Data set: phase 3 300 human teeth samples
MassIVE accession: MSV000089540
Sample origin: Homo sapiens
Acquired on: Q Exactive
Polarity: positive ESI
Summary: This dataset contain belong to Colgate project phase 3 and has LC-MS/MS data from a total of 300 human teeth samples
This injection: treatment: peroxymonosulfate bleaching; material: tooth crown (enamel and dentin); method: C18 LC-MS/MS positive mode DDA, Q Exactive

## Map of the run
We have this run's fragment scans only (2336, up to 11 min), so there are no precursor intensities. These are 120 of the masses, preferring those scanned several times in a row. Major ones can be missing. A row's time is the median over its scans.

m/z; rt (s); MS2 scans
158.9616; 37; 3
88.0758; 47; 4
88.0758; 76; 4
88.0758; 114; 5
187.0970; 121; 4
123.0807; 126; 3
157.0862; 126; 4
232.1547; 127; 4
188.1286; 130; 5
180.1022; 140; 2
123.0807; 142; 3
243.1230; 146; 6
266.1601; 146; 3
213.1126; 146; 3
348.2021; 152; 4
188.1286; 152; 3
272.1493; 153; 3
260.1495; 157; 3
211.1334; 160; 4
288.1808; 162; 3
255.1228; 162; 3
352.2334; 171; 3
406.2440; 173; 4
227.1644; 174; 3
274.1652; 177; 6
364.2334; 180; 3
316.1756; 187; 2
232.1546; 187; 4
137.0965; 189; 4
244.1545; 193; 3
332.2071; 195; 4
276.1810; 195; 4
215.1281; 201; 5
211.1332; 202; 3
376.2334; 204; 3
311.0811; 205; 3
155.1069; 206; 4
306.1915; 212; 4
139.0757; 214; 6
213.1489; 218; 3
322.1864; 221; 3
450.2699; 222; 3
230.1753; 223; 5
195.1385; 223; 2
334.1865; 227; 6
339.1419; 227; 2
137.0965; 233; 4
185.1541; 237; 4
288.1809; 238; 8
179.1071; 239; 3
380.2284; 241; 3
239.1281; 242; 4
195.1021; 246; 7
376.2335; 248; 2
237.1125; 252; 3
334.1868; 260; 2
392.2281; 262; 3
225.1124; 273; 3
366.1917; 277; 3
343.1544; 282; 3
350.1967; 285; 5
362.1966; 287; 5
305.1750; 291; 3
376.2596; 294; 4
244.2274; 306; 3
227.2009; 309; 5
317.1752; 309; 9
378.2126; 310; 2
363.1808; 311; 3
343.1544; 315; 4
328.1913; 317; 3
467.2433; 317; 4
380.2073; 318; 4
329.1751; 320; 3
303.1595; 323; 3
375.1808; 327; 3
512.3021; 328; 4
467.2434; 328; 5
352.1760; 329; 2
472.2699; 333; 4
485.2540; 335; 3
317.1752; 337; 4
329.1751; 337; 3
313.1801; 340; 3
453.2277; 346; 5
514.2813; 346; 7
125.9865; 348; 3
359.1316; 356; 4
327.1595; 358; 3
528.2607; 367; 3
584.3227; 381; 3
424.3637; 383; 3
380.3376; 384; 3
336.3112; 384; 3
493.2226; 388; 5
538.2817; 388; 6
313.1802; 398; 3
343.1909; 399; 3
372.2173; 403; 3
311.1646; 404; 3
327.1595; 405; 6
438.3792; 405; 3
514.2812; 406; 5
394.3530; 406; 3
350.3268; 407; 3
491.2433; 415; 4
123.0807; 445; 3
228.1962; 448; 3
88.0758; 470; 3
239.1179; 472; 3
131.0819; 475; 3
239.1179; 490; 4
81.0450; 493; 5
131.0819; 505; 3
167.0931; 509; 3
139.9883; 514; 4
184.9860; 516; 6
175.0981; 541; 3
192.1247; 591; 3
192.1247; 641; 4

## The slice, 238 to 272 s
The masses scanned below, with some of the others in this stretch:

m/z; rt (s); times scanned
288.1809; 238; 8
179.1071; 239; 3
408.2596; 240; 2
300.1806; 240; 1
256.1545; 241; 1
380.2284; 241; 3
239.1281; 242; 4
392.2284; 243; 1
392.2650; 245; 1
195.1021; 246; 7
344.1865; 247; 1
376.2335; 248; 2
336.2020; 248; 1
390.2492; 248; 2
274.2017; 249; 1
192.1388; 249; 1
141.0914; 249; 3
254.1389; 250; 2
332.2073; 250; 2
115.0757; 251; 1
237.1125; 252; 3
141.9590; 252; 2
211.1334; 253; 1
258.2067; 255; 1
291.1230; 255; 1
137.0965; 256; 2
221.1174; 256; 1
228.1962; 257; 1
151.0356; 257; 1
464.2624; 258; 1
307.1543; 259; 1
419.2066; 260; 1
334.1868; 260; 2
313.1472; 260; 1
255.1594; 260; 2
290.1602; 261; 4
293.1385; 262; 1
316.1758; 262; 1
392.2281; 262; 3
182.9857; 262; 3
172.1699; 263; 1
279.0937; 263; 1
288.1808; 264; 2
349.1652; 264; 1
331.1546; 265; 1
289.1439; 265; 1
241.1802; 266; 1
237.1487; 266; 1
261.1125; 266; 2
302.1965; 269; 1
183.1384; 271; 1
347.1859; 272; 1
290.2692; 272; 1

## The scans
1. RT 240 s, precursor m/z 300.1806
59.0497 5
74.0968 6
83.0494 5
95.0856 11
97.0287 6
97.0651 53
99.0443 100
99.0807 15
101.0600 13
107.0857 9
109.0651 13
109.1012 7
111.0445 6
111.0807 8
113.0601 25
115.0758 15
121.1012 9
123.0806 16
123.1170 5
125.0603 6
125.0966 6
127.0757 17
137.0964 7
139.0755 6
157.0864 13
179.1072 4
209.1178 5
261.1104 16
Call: Ion C15H26NO5+, likely [M+NH4]+ of C15H22O5; structure open. Estimated probability 0.85.
Peaks: 209.1178 C12H17O3+ loss of C3H9NO2 | 179.1072 C11H15O2+ | 157.0864 C8H13O3+ | 139.0755 C8H11O2+ | 137.0964 C9H13O+ | 127.0757 C7H11O2+ | 125.0966 C8H13O+ | 125.0603 C7H9O2+ | 123.1170 C9H15+ | 121.1012 C9H13+ | 115.0758 C6H11O2+ | 113.0601 C6H9O2+ | 111.0807 C7H11O+ | 111.0445 C6H7O2+ | 109.1012 C8H13+ | 109.0651 C7H9O+ | 107.0857 C8H11+ | 101.0600 C5H9O2+ | 99.0807 C6H11O+ | 99.0443 C5H7O2+ | 97.0651 C6H9O+ | 97.0287 C5H5O2+ | 95.0856 C7H11+ | 83.0494 C5H7O+ | 59.0497 C3H7O+

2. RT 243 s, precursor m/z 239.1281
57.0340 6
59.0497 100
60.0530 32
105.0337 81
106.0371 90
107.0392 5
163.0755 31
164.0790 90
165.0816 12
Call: Ion C13H19O4+, likely [M+H]+ of C13H18O4; structure open. Much of the strong signal is not assigned to this ion.

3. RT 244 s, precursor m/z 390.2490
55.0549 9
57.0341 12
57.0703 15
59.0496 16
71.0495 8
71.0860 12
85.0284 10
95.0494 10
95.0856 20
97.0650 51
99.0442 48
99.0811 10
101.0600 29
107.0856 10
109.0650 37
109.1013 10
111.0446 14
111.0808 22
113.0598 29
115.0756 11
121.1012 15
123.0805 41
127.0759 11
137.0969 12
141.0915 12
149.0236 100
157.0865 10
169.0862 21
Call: Tentative composition C19H36NO7+. A better scan would help confirm this. Estimated probability 0.80.
Peaks: 169.0862 C9H13O3+ | 157.0865 C8H13O3+ | 149.0236 C8H5O3+ | 141.0915 C8H13O2+ | 137.0969 C9H13O+ | 127.0759 C7H11O2+ | 121.1012 C9H13+ | 115.0756 C6H11O2+ | 113.0598 C6H9O2+ | 111.0808 C7H11O+ | 111.0446 C6H7O2+ | 109.1013 C8H13+ | 109.0650 C7H9O+ | 107.0856 C8H11+ | 101.0600 C5H9O2+ | 99.0811 C6H11O+ | 99.0442 C5H7O2+ | 97.0650 C6H9O+ | 95.0856 C7H11+ | 95.0494 C6H7O+ | 85.0284 C4H5O2+ | 71.0860 C5H11+ | 71.0495 C4H7O+ | 59.0496 C3H7O+ | 57.0703 C4H9+ | 57.0341 C3H5O+ | 55.0549 C4H7+

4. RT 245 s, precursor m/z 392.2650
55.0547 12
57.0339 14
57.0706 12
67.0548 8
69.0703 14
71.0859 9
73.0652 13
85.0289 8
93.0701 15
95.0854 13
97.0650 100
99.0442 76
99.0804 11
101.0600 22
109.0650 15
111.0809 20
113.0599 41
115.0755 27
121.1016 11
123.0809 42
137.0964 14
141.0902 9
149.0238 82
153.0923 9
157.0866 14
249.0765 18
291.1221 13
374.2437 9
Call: Ion C19H38NO7+, likely [M+NH4]+ of C19H34O7; structure open. Estimated probability 0.87.
Peaks: 157.0866 C8H13O3+ | 153.0923 C9H13O2+ | 149.0238 C8H5O3+ | 137.0964 C9H13O+ | 121.1016 C9H13+ | 115.0755 C6H11O2+ | 113.0599 C6H9O2+ | 111.0809 C7H11O+ | 109.0650 C7H9O+ | 101.0600 C5H9O2+ | 99.0804 C6H11O+ | 99.0442 C5H7O2+ | 97.0650 C6H9O+ | 95.0854 C7H11+ | 93.0701 C7H9+ | 85.0289 C4H5O2+ | 73.0652 C4H9O+ | 71.0859 C5H11+ | 69.0703 C5H9+ | 67.0548 C5H7+ | 57.0706 C4H9+ | 57.0339 C3H5O+ | 55.0547 C4H7+

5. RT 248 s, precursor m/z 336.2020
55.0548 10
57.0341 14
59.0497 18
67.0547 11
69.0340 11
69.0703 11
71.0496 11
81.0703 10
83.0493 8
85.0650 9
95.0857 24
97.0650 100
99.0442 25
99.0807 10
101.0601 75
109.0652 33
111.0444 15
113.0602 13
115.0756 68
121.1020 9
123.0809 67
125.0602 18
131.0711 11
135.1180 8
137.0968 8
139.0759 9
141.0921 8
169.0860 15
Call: Ion C15H30NO7+, likely [M+NH4]+ of C15H26O7; structure open. Estimated probability 0.87.
Peaks: 169.0860 C9H13O3+ | 141.0921 C8H13O2+ | 139.0759 C8H11O2+ | 137.0968 C9H13O+ | 135.1180 C10H15+ | 131.0711 C6H11O3+ | 125.0602 C7H9O2+ | 121.1020 C9H13+ | 115.0756 C6H11O2+ | 113.0602 C6H9O2+ | 111.0444 C6H7O2+ | 109.0652 C7H9O+ | 101.0601 C5H9O2+ | 99.0807 C6H11O+ | 99.0442 C5H7O2+ | 97.0650 C6H9O+ | 95.0857 C7H11+ | 85.0650 C5H9O+ | 83.0493 C5H7O+ | 81.0703 C6H9+ | 71.0496 C4H7O+ | 69.0703 C5H9+ | 69.0340 C4H5O+ | 67.0547 C5H7+ | 59.0497 C3H7O+ | 57.0341 C3H5O+ | 55.0548 C4H7+

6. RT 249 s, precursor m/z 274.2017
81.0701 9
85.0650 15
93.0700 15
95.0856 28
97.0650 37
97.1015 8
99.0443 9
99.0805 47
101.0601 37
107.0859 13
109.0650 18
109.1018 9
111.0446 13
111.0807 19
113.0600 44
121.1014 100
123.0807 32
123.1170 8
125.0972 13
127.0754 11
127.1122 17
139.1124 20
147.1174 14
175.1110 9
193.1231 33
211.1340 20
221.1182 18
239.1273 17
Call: Ion C14H28NO4+, likely [M+NH4]+ of C14H24O4; structure open. Estimated probability 0.82.
Peaks: 211.1340 C12H19O3+ | 193.1231 C12H17O2+ | 147.1174 C11H15+ | 139.1124 C9H15O+ | 127.1122 C8H15O+ | 127.0754 C7H11O2+ | 125.0972 C8H13O+ | 123.1170 C9H15+ | 121.1014 C9H13+ | 113.0600 C6H9O2+ | 111.0807 C7H11O+ | 111.0446 C6H7O2+ | 109.1018 C8H13+ | 109.0650 C7H9O+ | 107.0859 C8H11+ | 101.0601 C5H9O2+ | 99.0805 C6H11O+ | 99.0443 C5H7O2+ | 97.1015 C7H13+ | 97.0650 C6H9O+ | 95.0856 C7H11+ | 93.0700 C7H9+ | 85.0650 C5H9O+ | 81.0701 C6H9+

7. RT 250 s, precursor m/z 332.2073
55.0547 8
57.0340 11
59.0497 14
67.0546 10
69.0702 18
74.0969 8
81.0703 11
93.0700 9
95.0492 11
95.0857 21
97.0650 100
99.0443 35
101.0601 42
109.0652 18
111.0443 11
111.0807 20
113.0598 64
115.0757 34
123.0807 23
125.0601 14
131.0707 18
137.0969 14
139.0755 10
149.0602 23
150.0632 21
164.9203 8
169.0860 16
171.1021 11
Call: Ion C16H30NO6+, likely [M+NH4]+ of C16H26O6; structure open. Estimated probability 0.87.
Peaks: 171.1021 C9H15O3+ | 169.0860 C9H13O3+ | 149.0602 C9H9O2+ | 139.0755 C8H11O2+ | 137.0969 C9H13O+ | 131.0707 C6H11O3+ | 125.0601 C7H9O2+ | 115.0757 C6H11O2+ | 113.0598 C6H9O2+ | 111.0807 C7H11O+ | 111.0443 C6H7O2+ | 109.0652 C7H9O+ | 101.0601 C5H9O2+ | 99.0443 C5H7O2+ | 97.0650 C6H9O+ | 95.0857 C7H11+ | 95.0492 C6H7O+ | 93.0700 C7H9+ | 81.0703 C6H9+ | 69.0702 C5H9+ | 67.0546 C5H7+ | 59.0497 C3H7O+ | 57.0340 C3H5O+ | 55.0547 C4H7+

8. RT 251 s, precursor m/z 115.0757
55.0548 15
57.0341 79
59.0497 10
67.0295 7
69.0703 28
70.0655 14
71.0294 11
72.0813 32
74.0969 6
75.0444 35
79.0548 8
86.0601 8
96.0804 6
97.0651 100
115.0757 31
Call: Precursor loses H2O to 97.0651, CH2O2 to 69.0703, C2H4O2 to 55.0548. Small ions: 97.0651 C6H9O+, 86.0601 C4H8NO+, 75.0444 C3H7O2+, 70.0655 C4H8N+, 69.0703 C5H9+, 59.0497 C3H7O+, 57.0341 C3H5O+, 55.0548 C4H7+. Formula: undetermined. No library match.

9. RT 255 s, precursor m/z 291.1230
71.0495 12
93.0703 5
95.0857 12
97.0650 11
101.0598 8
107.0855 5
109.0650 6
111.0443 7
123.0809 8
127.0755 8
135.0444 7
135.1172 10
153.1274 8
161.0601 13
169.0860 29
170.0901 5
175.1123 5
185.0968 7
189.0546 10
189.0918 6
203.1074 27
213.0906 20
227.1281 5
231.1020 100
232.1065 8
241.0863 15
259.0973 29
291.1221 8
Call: Ion C16H19O5+, likely [M+H]+ of C16H18O5; structure open. Estimated probability 0.85.
Peaks: 291.1221 C16H19O5+ (precursor) | 259.0973 C15H15O4+ loss of CH4O | 241.0863 C15H13O3+ | 231.1020 C14H15O3+ loss of C2H4O2 | 213.0906 C14H13O2+ loss of C2H6O3 | 203.1074 C13H15O2+ loss of C3H4O3 | 189.0918 C12H13O2+ | 189.0546 C11H9O3+ | 185.0968 C13H13O+ | 175.1123 C12H15O+ | 169.0860 C9H13O3+ | 161.0601 C10H9O2+ | 135.1172 C10H15+ | 135.0444 C8H7O2+ | 127.0755 C7H11O2+ | 111.0443 C6H7O2+ | 109.0650 C7H9O+ | 107.0855 C8H11+ | 101.0598 C5H9O2+ | 97.0650 C6H9O+ | 95.0857 C7H11+ | 93.0703 C7H9+ | 71.0495 C4H7O+

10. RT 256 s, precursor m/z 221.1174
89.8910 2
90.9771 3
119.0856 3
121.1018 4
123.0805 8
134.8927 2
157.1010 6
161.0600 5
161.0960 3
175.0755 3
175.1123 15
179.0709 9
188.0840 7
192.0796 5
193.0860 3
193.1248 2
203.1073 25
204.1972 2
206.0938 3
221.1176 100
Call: Ion C13H17O3+, likely [M+H]+ of C13H16O3; structure open. Estimated probability 0.92.
Peaks: 221.1176 C13H17O3+ (precursor) | 206.0938 C12H14O3+• | 203.1073 C13H15O2+ loss of H2O | 193.0860 C11H13O3+ loss of C2H4 | 188.0840 C12H12O2+• | 179.0709 C10H11O3+ loss of C3H6 | 175.1123 C12H15O+ loss of CH2O2 | 175.0755 C11H11O2+ loss of C2H6O | 161.0960 C11H13O+ loss of C2H4O2 | 161.0600 C10H9O2+ loss of C3H8O | 157.1010 C12H13+ loss of CH2O2 + H2O | 121.1018 C9H13+ | 119.0856 C9H11+

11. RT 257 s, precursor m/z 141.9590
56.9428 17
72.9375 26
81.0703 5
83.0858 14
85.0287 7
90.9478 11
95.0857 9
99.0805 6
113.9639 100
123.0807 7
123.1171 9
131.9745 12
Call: Probably not a sample metabolite as such: iron adduct ion, FeC3H4NO2+. Estimated probability 0.97.

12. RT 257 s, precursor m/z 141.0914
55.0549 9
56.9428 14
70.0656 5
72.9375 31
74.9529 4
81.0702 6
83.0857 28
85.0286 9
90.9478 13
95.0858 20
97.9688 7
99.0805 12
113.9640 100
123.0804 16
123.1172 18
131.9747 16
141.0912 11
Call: Ion C8H13O2+, likely [M+H]+ of C8H12O2; structure open. Much of the strong signal is not assigned to this ion.

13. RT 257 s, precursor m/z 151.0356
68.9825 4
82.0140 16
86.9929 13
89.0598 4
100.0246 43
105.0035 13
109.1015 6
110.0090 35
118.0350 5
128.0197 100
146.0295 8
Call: Probably not a sample metabolite as such: magnesium adduct ion, MgC5H7N2O2+. Estimated probability 0.79.

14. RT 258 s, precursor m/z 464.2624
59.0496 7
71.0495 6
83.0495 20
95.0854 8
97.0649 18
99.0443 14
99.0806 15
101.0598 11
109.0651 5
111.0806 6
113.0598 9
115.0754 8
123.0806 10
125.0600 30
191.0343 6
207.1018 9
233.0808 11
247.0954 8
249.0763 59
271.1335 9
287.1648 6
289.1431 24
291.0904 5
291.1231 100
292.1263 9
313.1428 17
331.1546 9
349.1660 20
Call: Small ions: 125.0600 C7H9O2+, 115.0754 C6H11O2+, 113.0598 C6H9O2+, 111.0806 C7H11O+, 101.0598 C5H9O2+, 99.0806 C6H11O+, 99.0443 C5H7O2+, 97.0649 C6H9O+, 95.0854 C7H11+, 83.0495 C5H7O+, 71.0495 C4H7O+, 59.0496 C3H7O+. Formula: undetermined. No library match.

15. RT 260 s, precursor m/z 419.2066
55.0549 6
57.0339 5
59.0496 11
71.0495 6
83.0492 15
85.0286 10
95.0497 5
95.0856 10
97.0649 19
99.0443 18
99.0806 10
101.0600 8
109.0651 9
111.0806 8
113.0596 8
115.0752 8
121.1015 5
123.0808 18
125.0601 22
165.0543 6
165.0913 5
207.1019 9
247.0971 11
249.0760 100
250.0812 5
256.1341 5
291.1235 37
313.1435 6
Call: Tentative formulas, best first: C23H31O7+, score 0.81. The first would be C23H30O7 as [M+H]+. Under C23H31O7+: assigned product ions: 313.1435 C19H21O4+, 291.1235 C16H19O5+, 249.0760 C13H13O5+, 247.0971 C14H15O4+, 207.1019 C12H15O3+, 165.0913 C10H13O2+, 165.0543 C9H9O3+, 125.0601 C7H9O2+, 121.1015 C9H13+, 115.0752 C6H11O2+, 113.0596 C6H9O2+, 111.0806 C7H11O+, 109.0651 C7H9O+, 101.0600 C5H9O2+, 99.0806 C6H11O+, 99.0443 C5H7O2+, 97.0649 C6H9O+, 95.0856 C7H11+, 95.0497 C6H7O+, 85.0286 C4H5O2+, 83.0492 C5H7O+, 71.0495 C4H7O+, 59.0496 C3H7O+, 57.0339 C3H5O+, 55.0549 C4H7+. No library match.

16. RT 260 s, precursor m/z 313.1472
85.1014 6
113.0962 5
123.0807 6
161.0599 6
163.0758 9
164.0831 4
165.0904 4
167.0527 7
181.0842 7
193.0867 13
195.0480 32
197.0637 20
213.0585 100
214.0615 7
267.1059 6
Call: Tentative formulas, best first: C16H25O4S+, score 0.67. The first would be C16H24O4S as [M+H]+. Under C16H25O4S+: fragments: 267.1059 C14H19O3S+, 213.0585 C10H13O3S+, 197.0637 C10H13O2S+, 195.0480 C10H11O2S+, 193.0867 C11H13O3+, 167.0527 C9H11OS+, 163.0758 C10H11O2+, 161.0599 C10H9O2+, 113.0962 C7H13O+, 85.1014 C6H13+. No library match.

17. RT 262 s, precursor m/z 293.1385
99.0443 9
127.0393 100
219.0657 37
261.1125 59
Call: Tentative composition C16H21O5+. Estimated probability 0.55.
Peaks: 261.1125 C15H17O4+ loss of CH4O | 219.0657 C12H11O4+ loss of C4H10O | 127.0393 C6H7O3+ | 99.0443 C5H7O2+

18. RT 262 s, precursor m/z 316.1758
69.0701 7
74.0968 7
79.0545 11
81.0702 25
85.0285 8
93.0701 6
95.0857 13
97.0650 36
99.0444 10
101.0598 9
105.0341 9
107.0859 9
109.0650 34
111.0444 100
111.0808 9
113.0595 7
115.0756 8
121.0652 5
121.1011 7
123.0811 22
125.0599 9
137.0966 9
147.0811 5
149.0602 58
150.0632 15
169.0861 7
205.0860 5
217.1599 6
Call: Ion C15H26NO6+, likely [M+NH4]+ of C15H22O6; structure open. Estimated probability 0.71.
Peaks: 205.0860 C12H13O3+ | 169.0861 C9H13O3+ | 149.0602 C9H9O2+ | 147.0811 C10H11O+ | 137.0966 C9H13O+ | 125.0599 C7H9O2+ | 121.1011 C9H13+ | 121.0652 C8H9O+ | 115.0756 C6H11O2+ | 113.0595 C6H9O2+ | 111.0808 C7H11O+ | 111.0444 C6H7O2+ | 109.0650 C7H9O+ | 107.0859 C8H11+ | 105.0341 C7H5O+ | 101.0598 C5H9O2+ | 99.0444 C5H7O2+ | 97.0650 C6H9O+ | 95.0857 C7H11+ | 93.0701 C7H9+ | 85.0285 C4H5O2+ | 81.0702 C6H9+ | 79.0545 C6H7+ | 69.0701 C5H9+

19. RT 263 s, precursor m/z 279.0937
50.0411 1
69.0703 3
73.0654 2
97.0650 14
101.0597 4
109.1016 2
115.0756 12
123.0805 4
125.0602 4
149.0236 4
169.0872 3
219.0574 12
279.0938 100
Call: Composition C18H16OP+; not identified further.

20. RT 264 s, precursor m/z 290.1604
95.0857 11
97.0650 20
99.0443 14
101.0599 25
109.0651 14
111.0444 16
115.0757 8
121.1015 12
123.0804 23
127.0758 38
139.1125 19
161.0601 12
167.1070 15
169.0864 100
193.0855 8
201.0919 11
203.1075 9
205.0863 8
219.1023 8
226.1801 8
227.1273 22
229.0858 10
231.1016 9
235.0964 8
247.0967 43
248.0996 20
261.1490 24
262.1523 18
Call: Tentative composition C13H24NO6+. Estimated probability 0.80.
Peaks: 219.1023 C13H15O3+ | 205.0863 C12H13O3+ | 201.0919 C13H13O2+ | 193.0855 C11H13O3+ | 169.0864 C9H13O3+ | 167.1070 C10H15O2+ | 161.0601 C10H9O2+ | 139.1125 C9H15O+ | 127.0758 C7H11O2+ | 121.1015 C9H13+ | 115.0757 C6H11O2+ | 111.0444 C6H7O2+ | 109.0651 C7H9O+ | 101.0599 C5H9O2+ | 99.0443 C5H7O2+ | 97.0650 C6H9O+ | 95.0857 C7H11+

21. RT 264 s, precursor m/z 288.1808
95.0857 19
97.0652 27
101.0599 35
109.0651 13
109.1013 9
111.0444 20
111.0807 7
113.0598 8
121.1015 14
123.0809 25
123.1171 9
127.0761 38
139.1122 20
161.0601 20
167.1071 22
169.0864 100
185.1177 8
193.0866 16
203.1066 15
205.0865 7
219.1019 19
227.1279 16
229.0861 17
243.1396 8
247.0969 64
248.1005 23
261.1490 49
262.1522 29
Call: Tentative composition C14H26NO5+. Estimated probability 0.72.
Peaks: 227.1279 C12H19O4+ loss of C2H7NO | 203.1066 C13H15O2+ | 193.0866 C11H13O3+ | 185.1177 C10H17O3+ | 169.0864 C9H13O3+ | 167.1071 C10H15O2+ | 139.1122 C9H15O+ | 127.0761 C7H11O2+ | 123.1171 C9H15+ | 121.1015 C9H13+ | 113.0598 C6H9O2+ | 111.0807 C7H11O+ | 111.0444 C6H7O2+ | 109.1013 C8H13+ | 109.0651 C7H9O+ | 101.0599 C5H9O2+ | 97.0652 C6H9O+ | 95.0857 C7H11+

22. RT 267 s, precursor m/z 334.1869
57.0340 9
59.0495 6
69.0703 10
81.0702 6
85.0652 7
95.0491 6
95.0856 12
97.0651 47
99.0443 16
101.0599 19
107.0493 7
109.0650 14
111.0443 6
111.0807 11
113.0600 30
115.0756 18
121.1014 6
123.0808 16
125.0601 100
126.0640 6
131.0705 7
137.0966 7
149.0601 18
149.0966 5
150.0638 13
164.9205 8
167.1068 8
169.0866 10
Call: Ion C15H28NO7+, likely [M+NH4]+ of C15H24O7; structure open. Estimated probability 0.86.
Peaks: 169.0866 C9H13O3+ | 167.1068 C10H15O2+ | 149.0966 C10H13O+ | 149.0601 C9H9O2+ | 137.0966 C9H13O+ | 131.0705 C6H11O3+ | 125.0601 C7H9O2+ | 121.1014 C9H13+ | 115.0756 C6H11O2+ | 113.0600 C6H9O2+ | 111.0807 C7H11O+ | 111.0443 C6H7O2+ | 109.0650 C7H9O+ | 107.0493 C7H7O+ | 101.0599 C5H9O2+ | 99.0443 C5H7O2+ | 97.0651 C6H9O+ | 95.0856 C7H11+ | 95.0491 C6H7O+ | 85.0652 C5H9O+ | 81.0702 C6H9+ | 69.0703 C5H9+ | 59.0495 C3H7O+ | 57.0340 C3H5O+

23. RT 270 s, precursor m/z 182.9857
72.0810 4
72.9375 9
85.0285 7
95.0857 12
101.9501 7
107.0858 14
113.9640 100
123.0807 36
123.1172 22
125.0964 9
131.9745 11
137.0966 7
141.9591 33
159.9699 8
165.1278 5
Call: Probably not a sample metabolite as such: iron adduct ion, FeC5H7N2O2+. Estimated probability 0.75.

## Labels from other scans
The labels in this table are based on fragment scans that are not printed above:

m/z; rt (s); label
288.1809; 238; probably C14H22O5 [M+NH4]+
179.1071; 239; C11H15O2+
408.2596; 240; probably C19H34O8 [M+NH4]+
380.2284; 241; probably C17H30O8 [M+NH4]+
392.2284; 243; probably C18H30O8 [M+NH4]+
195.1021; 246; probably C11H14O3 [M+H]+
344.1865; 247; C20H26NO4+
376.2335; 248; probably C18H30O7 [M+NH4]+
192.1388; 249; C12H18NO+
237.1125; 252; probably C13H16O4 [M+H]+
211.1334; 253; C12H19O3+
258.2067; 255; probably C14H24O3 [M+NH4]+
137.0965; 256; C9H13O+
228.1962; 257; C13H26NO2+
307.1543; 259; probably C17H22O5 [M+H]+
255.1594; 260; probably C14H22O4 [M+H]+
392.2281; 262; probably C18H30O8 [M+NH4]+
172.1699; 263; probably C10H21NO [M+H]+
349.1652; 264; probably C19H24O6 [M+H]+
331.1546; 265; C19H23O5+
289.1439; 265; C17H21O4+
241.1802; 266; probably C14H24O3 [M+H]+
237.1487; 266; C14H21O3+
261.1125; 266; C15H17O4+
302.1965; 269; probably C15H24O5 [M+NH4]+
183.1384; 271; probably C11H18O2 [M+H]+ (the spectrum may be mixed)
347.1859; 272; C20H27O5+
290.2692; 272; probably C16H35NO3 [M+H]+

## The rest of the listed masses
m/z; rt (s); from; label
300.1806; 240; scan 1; probably C15H22O5 [M+NH4]+
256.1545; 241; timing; probably [M+NH4]+ of the molecule that gives 239.1281 (C13H18O4)
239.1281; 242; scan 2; probably C13H18O4 [M+H]+ (the spectrum may be mixed)
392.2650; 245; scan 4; probably C19H34O7 [M+NH4]+
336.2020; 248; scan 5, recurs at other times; probably C15H26O7 [M+NH4]+ (perhaps background, or a peak's tail)
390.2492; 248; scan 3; tentatively C19H36NO7+
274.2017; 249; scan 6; probably C14H24O4 [M+NH4]+
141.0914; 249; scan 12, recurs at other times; probably C8H12O2 [M+H]+ (the spectrum may be mixed) (perhaps background, or a peak's tail)
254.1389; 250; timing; probably [M+NH4]+ of the molecule that gives 237.1125 (C13H16O4)
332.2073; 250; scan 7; probably C16H26O6 [M+NH4]+
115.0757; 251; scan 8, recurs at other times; not assigned (perhaps background, or a peak's tail)
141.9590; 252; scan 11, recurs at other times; probably an iron adduct ion (perhaps background, or a peak's tail)
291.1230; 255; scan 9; probably C16H18O5 [M+H]+
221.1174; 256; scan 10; probably C13H16O3 [M+H]+
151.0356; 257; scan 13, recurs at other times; probably a magnesium adduct ion (perhaps background, or a peak's tail)
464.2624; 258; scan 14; not assigned
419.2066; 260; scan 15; not assigned
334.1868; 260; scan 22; probably C15H24O7 [M+NH4]+
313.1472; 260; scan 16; not assigned
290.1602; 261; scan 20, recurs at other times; tentatively C13H24NO6+ (perhaps background, or a peak's tail)
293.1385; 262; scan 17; tentatively C16H21O5+
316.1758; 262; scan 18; probably C15H22O6 [M+NH4]+
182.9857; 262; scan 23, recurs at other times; probably an iron adduct ion (perhaps background, or a peak's tail)
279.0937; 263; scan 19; probably C18H16OP+
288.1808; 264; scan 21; tentatively C14H26NO5+

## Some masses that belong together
- At 242 s, 2 masses probably come from one molecule, C13H18O4: 239.1281 [M+H]+ and 256.1545 [M+NH4]+.
- At 252 s, 2 masses probably come from one molecule, C13H16O4: 237.1125 [M+H]+ and 254.1389 [M+NH4]+.